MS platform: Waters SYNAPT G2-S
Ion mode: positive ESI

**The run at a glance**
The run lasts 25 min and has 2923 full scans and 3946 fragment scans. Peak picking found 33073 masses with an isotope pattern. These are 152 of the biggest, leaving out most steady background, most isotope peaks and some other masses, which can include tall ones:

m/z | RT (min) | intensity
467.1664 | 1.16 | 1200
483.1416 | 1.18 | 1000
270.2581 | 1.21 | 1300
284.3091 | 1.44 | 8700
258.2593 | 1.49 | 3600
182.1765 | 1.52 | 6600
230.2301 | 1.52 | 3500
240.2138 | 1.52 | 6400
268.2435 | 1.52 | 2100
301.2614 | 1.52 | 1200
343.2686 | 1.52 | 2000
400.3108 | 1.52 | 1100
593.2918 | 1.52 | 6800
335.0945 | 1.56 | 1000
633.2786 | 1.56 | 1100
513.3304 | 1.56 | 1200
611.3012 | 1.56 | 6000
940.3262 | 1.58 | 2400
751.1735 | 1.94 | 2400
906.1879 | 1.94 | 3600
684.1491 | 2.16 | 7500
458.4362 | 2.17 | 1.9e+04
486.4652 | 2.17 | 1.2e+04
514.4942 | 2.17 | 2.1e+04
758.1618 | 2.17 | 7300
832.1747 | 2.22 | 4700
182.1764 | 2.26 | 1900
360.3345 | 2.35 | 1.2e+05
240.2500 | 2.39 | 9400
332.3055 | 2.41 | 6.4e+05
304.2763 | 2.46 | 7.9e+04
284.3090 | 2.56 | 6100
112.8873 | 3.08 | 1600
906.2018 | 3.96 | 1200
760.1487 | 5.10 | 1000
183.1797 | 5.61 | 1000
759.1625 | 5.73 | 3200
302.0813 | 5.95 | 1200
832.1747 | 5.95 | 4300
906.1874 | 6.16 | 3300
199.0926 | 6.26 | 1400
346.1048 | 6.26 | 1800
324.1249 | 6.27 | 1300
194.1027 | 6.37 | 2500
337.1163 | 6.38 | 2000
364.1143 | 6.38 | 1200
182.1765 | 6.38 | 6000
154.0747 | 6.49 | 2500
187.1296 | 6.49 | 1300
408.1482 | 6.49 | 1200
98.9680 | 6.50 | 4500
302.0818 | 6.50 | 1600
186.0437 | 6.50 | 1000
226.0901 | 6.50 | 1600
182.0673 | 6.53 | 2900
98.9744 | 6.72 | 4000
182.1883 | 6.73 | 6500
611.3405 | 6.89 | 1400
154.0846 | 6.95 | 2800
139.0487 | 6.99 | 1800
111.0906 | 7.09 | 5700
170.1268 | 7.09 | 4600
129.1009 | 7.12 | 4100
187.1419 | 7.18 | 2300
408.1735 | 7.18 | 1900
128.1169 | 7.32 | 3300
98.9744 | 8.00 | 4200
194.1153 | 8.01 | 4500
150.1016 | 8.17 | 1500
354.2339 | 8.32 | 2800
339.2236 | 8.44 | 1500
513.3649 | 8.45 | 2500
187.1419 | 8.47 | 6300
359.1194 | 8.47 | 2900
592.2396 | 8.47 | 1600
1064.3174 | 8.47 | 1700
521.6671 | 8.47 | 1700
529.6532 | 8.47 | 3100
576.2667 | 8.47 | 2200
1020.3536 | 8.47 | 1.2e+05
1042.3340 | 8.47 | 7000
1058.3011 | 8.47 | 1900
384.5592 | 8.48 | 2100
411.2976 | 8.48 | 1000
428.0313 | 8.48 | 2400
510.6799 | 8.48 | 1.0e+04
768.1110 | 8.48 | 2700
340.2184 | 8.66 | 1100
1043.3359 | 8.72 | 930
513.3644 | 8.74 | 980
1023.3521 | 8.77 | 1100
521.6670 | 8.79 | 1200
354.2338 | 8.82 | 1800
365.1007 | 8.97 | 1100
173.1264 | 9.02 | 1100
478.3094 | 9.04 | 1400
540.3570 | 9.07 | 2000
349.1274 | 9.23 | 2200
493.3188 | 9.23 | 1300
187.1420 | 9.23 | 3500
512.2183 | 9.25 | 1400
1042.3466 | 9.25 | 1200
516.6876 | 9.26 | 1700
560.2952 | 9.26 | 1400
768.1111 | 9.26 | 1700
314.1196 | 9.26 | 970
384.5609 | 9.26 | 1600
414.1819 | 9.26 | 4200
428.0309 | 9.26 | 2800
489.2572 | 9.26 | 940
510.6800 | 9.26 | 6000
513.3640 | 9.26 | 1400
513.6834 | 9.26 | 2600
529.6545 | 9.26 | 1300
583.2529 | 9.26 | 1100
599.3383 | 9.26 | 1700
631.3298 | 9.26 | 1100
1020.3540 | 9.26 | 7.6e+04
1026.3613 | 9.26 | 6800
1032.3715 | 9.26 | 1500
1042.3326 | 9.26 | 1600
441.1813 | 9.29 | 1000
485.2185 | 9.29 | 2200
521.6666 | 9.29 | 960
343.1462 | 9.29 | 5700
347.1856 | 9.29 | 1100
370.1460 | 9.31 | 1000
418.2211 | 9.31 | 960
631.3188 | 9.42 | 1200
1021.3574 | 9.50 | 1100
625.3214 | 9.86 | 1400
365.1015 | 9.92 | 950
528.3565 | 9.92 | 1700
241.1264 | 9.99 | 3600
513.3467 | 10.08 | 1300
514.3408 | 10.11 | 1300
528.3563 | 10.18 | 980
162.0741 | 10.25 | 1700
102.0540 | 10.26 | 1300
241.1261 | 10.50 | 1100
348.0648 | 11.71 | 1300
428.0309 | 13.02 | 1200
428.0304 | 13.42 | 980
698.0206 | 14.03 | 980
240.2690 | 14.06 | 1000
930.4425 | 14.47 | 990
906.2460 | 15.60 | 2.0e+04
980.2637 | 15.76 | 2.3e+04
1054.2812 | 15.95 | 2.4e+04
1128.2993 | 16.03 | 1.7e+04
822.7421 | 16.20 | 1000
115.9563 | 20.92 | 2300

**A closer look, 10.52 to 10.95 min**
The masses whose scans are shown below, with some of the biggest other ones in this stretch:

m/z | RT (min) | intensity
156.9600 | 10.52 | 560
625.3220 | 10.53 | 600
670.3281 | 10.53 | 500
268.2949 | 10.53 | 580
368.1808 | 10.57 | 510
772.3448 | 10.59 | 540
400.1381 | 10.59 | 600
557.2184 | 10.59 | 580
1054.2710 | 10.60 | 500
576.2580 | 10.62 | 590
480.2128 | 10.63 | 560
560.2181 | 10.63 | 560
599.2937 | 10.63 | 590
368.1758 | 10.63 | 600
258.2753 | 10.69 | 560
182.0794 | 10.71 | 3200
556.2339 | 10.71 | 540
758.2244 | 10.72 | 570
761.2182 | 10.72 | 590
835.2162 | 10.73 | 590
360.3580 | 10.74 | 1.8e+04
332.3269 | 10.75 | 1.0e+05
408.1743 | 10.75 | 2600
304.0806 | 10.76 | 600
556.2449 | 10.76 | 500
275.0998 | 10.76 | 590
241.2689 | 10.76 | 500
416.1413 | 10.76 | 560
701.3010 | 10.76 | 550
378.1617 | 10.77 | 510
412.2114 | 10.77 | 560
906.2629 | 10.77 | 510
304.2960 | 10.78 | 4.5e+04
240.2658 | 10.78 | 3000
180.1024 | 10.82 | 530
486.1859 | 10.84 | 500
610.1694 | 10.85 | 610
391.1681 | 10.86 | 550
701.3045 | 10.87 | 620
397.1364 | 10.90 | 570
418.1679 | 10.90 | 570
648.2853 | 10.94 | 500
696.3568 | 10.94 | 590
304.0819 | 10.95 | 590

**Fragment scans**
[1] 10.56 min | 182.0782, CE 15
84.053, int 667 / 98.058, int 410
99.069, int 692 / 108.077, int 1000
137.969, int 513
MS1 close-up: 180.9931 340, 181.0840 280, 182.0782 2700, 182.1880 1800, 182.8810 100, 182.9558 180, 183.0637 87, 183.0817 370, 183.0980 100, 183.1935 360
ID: Best ion formula, uncertain: C7H13NNaO3+.
Peaks:
108.077: C5H11NNa+ (C2H2O3 lost)
Ranked candidates for C7H13NO3 [M+Na]+:
Betonicine, C[N+]1(C)CC(O)CC1C(=O)[O-]: 0.34
something else: 0.66

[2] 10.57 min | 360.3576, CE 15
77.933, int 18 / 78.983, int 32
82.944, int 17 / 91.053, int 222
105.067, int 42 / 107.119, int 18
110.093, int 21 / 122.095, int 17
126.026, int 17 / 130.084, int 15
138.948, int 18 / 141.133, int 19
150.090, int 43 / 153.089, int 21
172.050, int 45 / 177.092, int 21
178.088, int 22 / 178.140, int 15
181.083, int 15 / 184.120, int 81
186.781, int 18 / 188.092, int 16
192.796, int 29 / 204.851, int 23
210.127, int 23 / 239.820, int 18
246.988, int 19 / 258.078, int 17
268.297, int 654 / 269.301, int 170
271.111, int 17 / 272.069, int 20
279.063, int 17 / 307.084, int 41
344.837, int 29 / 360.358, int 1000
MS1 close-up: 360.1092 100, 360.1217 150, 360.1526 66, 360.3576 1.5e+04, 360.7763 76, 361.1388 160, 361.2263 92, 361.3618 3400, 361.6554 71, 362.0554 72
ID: [M]+ of C25H46N; a weak lead is Cetalkonium, CCCCCCCCCCCCCCCC[N+](C)(C)Cc1ccccc1 or something close to it. This scan alone may not settle the call.
Peaks:
360.358: C25H46N+ precursor
268.297: C18H38N+ (C7H8 lost)
91.053: C7H7+

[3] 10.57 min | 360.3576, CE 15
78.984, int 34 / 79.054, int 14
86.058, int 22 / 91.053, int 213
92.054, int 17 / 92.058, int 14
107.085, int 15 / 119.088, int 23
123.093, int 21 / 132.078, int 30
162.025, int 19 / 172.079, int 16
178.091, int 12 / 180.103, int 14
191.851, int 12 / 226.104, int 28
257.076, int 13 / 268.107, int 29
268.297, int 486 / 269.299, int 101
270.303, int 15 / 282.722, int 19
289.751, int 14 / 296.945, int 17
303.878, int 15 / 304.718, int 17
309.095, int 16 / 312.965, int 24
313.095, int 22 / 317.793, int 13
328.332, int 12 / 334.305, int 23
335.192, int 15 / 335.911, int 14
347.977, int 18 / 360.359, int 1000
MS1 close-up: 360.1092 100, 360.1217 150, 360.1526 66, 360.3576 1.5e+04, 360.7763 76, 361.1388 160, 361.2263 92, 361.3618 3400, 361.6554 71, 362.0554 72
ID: [M]+ of C25H46N; a weak lead is Cetalkonium, CCCCCCCCCCCCCCCC[N+](C)(C)Cc1ccccc1 or something close to it. Class: Benzene and substituted derivatives. This scan alone may not settle the call.
Peaks:
360.359: C25H46N+ precursor
268.297: C18H38N+ (C7H8 lost)
91.053: C7H7+

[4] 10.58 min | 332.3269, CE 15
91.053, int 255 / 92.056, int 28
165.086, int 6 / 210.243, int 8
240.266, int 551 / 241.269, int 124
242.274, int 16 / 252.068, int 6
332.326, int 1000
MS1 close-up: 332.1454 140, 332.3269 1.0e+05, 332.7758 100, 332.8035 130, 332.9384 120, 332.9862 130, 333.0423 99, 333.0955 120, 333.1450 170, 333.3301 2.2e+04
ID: [M]+ of C23H42N; probably Benzyl-dimethyl-tetradecylammonium, CCCCCCCCCCCCCC[N+](C)(C)Cc1ccccc1 or a near isomer. Class: Benzene and substituted derivatives. This scan alone may not settle the call.
Peaks:
332.326: C23H42N+ precursor
240.266: C16H34N+ (C7H8 lost)
91.053: C7H7+

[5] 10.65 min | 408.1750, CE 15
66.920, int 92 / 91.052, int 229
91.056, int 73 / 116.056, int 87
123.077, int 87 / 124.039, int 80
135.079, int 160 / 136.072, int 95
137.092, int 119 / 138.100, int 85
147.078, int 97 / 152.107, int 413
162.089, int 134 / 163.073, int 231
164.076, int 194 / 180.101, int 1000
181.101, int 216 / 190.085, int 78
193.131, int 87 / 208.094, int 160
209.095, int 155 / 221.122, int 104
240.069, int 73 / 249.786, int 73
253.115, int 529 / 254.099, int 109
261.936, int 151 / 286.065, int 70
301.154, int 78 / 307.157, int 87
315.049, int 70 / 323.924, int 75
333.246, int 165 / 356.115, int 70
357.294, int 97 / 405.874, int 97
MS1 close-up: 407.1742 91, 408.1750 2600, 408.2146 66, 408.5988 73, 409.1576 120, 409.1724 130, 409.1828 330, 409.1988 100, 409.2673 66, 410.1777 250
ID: Tentative formulas, best first: C19H26N3O7+ 0.11. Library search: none.

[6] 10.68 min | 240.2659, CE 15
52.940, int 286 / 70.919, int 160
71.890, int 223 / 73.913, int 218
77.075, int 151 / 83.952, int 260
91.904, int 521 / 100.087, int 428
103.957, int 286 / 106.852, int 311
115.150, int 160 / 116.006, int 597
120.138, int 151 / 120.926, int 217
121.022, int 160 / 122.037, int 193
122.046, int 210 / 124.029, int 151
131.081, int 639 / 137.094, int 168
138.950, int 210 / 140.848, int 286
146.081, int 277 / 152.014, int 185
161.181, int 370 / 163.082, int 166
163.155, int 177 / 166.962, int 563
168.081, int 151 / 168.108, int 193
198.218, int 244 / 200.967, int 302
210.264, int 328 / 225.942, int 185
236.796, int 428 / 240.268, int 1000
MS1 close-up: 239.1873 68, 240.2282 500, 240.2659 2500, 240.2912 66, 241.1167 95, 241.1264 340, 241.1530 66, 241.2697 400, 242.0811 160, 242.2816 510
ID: Best ion formula, uncertain: C16H34N+. May be an in-source fragment. Much of the strong signal is not assigned to this ion.

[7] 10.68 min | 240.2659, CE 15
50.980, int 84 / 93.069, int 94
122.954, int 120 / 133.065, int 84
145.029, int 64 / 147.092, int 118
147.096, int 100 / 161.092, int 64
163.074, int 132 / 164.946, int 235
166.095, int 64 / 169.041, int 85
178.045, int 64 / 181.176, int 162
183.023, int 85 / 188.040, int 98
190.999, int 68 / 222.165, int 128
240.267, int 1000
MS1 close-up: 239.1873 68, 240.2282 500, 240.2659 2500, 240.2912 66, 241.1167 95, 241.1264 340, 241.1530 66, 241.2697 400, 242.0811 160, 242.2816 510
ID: The ion is C16H34N+. May be an in-source fragment.

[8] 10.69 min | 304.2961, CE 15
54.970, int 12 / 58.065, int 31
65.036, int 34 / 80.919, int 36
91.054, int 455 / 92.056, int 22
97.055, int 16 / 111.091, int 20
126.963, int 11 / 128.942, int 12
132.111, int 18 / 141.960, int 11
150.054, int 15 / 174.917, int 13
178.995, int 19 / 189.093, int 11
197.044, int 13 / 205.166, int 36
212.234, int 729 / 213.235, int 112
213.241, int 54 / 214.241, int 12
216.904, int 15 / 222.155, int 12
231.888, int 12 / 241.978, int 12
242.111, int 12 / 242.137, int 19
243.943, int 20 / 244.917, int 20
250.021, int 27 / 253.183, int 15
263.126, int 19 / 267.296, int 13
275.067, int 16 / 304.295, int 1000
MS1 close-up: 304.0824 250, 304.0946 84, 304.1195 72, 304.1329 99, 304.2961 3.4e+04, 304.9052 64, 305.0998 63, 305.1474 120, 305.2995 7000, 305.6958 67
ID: [M]+ of C21H38N; probably Benzododecinium, CCCCCCCCCCCC[N+](C)(C)Cc1ccccc1 or a near isomer. Class: Benzene and substituted derivatives. This scan alone may not settle the call.
Peaks:
212.234: C14H30N+ (C7H8 lost)
91.054: C7H7+
58.065: C3H8N+

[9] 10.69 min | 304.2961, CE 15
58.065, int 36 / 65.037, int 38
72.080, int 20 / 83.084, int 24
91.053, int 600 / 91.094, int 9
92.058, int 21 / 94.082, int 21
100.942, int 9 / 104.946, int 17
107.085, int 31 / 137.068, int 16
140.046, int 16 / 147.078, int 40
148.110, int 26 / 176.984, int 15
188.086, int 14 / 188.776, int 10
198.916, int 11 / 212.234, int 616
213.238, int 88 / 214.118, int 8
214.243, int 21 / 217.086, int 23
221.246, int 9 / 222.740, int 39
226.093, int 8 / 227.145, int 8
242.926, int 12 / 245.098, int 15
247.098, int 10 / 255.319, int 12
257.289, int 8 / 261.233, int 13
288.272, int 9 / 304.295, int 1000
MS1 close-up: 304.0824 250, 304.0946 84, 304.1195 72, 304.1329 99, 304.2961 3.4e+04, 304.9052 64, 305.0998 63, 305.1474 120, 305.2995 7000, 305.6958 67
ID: [M]+ of C21H38N; a weak lead is Benzododecinium, CCCCCCCCCCCC[N+](C)(C)Cc1ccccc1 or something close to it. Class: Benzene and substituted derivatives. This scan alone may not settle the call.
Peaks:
304.295: C21H38N+ precursor
212.234: C14H30N+ (C7H8 lost)
148.110: C10H14N+
107.085: C8H11+
91.053: C7H7+
65.037: C5H5+
58.065: C3H8N+

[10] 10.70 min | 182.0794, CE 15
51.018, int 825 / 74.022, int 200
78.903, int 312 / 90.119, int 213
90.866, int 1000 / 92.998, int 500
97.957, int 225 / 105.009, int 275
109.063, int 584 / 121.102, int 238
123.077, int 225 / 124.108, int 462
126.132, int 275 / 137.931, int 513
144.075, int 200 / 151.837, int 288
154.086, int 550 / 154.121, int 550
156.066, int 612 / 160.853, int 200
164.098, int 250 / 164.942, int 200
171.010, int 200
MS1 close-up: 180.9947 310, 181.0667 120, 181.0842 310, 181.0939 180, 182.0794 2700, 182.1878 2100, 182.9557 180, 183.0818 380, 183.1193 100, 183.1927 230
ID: Mass differences fit CO to 154.086. Low-mass fragments fit 74.022 C2H4NO2+. Formula: undetermined. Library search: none.

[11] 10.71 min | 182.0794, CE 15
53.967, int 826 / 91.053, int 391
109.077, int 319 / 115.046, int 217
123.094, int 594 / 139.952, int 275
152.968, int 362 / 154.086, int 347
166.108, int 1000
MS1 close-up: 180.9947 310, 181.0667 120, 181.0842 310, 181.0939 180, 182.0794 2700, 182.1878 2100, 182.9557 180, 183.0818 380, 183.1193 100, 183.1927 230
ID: Mass differences fit CO to 154.086. Low-mass fragments fit 109.077 C6H9N2+. Formula: undetermined. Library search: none.

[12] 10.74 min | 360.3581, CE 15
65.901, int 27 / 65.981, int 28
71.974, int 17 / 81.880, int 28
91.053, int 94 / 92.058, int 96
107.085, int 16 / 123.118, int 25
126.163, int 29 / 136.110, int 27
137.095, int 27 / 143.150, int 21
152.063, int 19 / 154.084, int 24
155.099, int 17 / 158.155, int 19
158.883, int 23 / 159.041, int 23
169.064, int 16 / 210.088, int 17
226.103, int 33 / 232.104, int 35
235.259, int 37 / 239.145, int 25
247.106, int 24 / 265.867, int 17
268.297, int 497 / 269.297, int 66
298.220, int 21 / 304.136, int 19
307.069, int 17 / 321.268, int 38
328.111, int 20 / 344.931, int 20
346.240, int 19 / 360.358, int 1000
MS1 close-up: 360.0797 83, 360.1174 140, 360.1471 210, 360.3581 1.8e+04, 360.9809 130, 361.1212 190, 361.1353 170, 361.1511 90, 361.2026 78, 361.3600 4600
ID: [M]+ of C25H46N; a weak lead is Cetalkonium, CCCCCCCCCCCCCCCC[N+](C)(C)Cc1ccccc1 or something close to it.
Peaks:
360.358: C25H46N+ precursor
268.297: C18H38N+ (C7H8 lost)
136.110: C9H14N+
91.053: C7H7+

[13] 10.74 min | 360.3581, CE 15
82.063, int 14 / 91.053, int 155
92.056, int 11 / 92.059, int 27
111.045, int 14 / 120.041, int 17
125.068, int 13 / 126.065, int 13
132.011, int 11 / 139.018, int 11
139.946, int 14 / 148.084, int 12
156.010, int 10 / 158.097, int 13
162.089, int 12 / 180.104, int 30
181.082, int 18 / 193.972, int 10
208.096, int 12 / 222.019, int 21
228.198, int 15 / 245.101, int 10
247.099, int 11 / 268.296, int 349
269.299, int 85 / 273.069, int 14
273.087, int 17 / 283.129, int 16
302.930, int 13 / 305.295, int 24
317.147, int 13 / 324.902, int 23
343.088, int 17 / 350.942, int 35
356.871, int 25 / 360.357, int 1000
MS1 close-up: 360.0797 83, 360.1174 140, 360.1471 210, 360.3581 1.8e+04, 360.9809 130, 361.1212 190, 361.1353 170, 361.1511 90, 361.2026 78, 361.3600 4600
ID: [M]+ of C25H46N; a weak lead is Cetalkonium, CCCCCCCCCCCCCCCC[N+](C)(C)Cc1ccccc1 or something close to it.
Peaks:
360.357: C25H46N+ precursor
268.296: C18H38N+ (C7H8 lost)
91.053: C7H7+
82.063: C5H8N+

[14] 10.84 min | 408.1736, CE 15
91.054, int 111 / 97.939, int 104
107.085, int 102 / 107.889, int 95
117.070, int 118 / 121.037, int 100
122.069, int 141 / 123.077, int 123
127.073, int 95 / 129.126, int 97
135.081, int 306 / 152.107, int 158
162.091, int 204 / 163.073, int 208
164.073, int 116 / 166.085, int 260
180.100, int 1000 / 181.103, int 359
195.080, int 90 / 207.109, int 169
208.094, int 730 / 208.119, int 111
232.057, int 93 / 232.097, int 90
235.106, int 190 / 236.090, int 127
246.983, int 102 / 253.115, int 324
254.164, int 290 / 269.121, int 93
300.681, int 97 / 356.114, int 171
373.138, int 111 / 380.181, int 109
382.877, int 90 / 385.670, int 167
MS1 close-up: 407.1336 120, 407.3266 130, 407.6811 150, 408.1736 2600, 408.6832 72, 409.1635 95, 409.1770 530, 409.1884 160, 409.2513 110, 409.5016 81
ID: Mass differences fit CO to 380.181, H2O + NH3 to 373.138. Formula: undetermined. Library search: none.

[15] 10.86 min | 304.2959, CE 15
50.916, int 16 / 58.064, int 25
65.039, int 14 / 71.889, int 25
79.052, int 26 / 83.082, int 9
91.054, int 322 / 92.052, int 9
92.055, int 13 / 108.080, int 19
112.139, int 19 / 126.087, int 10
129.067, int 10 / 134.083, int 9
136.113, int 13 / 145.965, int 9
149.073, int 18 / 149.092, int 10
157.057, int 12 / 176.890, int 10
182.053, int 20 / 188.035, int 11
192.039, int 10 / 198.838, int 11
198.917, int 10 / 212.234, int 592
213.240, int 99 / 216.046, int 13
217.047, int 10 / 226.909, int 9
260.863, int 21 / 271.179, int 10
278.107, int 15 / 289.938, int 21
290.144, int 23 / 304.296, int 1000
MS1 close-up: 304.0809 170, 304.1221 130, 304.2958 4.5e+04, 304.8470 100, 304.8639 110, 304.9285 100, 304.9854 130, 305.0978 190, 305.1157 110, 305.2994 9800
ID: [M]+ of C21H38N; a weak lead is Benzododecinium, CCCCCCCCCCCC[N+](C)(C)Cc1ccccc1 or something close to it. Class: Benzene and substituted derivatives. This scan alone may not settle the call.
Peaks:
304.296: C21H38N+ precursor
212.234: C14H30N+ (C7H8 lost)
91.054: C7H7+
79.052: C6H7+
58.064: C3H8N+

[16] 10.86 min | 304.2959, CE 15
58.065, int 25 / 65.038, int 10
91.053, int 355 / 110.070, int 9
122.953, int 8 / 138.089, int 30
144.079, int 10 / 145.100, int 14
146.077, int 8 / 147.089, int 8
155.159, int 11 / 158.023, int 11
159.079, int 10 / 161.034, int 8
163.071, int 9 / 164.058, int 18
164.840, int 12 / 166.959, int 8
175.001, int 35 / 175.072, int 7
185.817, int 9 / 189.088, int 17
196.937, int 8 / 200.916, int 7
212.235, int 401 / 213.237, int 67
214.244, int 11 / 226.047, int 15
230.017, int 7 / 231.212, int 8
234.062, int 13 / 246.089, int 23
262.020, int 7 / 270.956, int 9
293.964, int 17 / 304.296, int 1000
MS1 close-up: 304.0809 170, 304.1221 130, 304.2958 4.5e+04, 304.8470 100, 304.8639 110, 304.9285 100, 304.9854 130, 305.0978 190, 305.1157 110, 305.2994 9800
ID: [M]+ of C21H38N; a weak lead is Benzododecinium, CCCCCCCCCCCC[N+](C)(C)Cc1ccccc1 or something close to it. This scan alone may not settle the call.
Peaks:
304.296: C21H38N+ precursor
212.235: C14H30N+ (C7H8 lost)
91.053: C7H7+
58.065: C3H8N+

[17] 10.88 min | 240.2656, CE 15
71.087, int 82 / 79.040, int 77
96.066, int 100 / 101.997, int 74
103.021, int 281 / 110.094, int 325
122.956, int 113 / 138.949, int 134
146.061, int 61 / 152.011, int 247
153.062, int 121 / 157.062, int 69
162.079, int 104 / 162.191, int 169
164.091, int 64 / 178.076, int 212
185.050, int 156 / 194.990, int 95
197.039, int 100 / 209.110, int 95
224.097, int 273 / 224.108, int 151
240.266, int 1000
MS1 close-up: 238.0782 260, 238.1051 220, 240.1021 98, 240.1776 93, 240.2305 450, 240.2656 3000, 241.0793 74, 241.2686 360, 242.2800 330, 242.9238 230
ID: The ion is C16H34N+. May be an in-source fragment. Much of the strong signal is not assigned to this ion.

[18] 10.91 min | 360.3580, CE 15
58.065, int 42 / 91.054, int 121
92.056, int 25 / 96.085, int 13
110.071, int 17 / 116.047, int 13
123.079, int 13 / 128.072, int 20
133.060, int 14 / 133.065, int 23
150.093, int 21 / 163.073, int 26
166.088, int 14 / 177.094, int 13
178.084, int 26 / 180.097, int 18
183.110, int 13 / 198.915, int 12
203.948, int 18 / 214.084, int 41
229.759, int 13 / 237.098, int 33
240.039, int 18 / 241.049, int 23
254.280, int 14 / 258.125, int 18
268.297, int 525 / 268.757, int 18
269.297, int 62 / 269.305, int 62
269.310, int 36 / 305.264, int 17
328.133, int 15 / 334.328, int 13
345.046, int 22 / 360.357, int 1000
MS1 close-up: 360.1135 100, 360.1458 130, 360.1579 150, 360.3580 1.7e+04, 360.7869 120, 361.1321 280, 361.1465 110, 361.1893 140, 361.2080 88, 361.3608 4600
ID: [M]+ of C25H46N; a weak lead is Cetalkonium, CCCCCCCCCCCCCCCC[N+](C)(C)Cc1ccccc1 or something close to it. This scan alone may not settle the call.
Peaks:
360.357: C25H46N+ precursor
268.297: C18H38N+ (C7H8 lost)
91.054: C7H7+
58.065: C3H8N+

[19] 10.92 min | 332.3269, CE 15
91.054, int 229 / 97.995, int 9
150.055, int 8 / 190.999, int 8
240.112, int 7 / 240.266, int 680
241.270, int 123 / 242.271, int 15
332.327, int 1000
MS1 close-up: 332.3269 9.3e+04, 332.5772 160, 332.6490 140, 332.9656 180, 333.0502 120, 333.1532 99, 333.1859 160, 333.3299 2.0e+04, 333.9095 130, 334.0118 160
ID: [M]+ of C23H42N; probably Benzyl-dimethyl-tetradecylammonium, CCCCCCCCCCCCCC[N+](C)(C)Cc1ccccc1 or a near isomer. Class: Benzene and substituted derivatives. This scan alone may not settle the call.
Peaks:
332.327: C23H42N+ precursor
240.266: C16H34N+ (C7H8 lost)
91.054: C7H7+

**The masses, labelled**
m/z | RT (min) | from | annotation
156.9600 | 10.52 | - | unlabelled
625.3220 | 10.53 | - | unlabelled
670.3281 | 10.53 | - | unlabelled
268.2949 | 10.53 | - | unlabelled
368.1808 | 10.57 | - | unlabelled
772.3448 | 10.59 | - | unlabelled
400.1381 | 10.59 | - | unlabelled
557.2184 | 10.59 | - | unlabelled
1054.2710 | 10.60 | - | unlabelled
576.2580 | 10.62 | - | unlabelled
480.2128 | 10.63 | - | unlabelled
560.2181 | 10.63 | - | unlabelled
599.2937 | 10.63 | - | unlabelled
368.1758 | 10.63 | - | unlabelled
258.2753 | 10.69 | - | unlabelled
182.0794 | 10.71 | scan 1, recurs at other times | tentatively C7H13NNaO3+ (perhaps background, or a peak's tail)
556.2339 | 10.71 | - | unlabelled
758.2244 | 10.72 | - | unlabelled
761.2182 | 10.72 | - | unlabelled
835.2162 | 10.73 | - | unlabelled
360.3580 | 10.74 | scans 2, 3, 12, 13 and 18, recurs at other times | tentatively Cetalkonium or an isomer, C25H46N [M]+, usually a lab contaminant (perhaps background, or a peak's tail)
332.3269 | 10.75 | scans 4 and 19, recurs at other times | likely Benzyl-dimethyl-tetradecylammonium or an isomer, C23H42N [M]+, usually a lab contaminant (perhaps background, or a peak's tail)
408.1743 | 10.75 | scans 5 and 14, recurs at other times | unlabelled (perhaps background, or a peak's tail)
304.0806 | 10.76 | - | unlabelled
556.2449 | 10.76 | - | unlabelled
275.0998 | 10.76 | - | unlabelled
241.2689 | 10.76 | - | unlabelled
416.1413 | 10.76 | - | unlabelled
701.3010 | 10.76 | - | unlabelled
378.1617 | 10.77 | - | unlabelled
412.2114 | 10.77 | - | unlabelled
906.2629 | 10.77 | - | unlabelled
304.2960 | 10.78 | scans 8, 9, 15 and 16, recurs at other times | likely Benzododecinium or an isomer, C21H38N [M]+, usually a lab contaminant (perhaps background, or a peak's tail)
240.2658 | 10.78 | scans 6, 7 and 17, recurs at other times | tentatively C16H34N+ (the spectrum may be mixed) (perhaps background, or a peak's tail)
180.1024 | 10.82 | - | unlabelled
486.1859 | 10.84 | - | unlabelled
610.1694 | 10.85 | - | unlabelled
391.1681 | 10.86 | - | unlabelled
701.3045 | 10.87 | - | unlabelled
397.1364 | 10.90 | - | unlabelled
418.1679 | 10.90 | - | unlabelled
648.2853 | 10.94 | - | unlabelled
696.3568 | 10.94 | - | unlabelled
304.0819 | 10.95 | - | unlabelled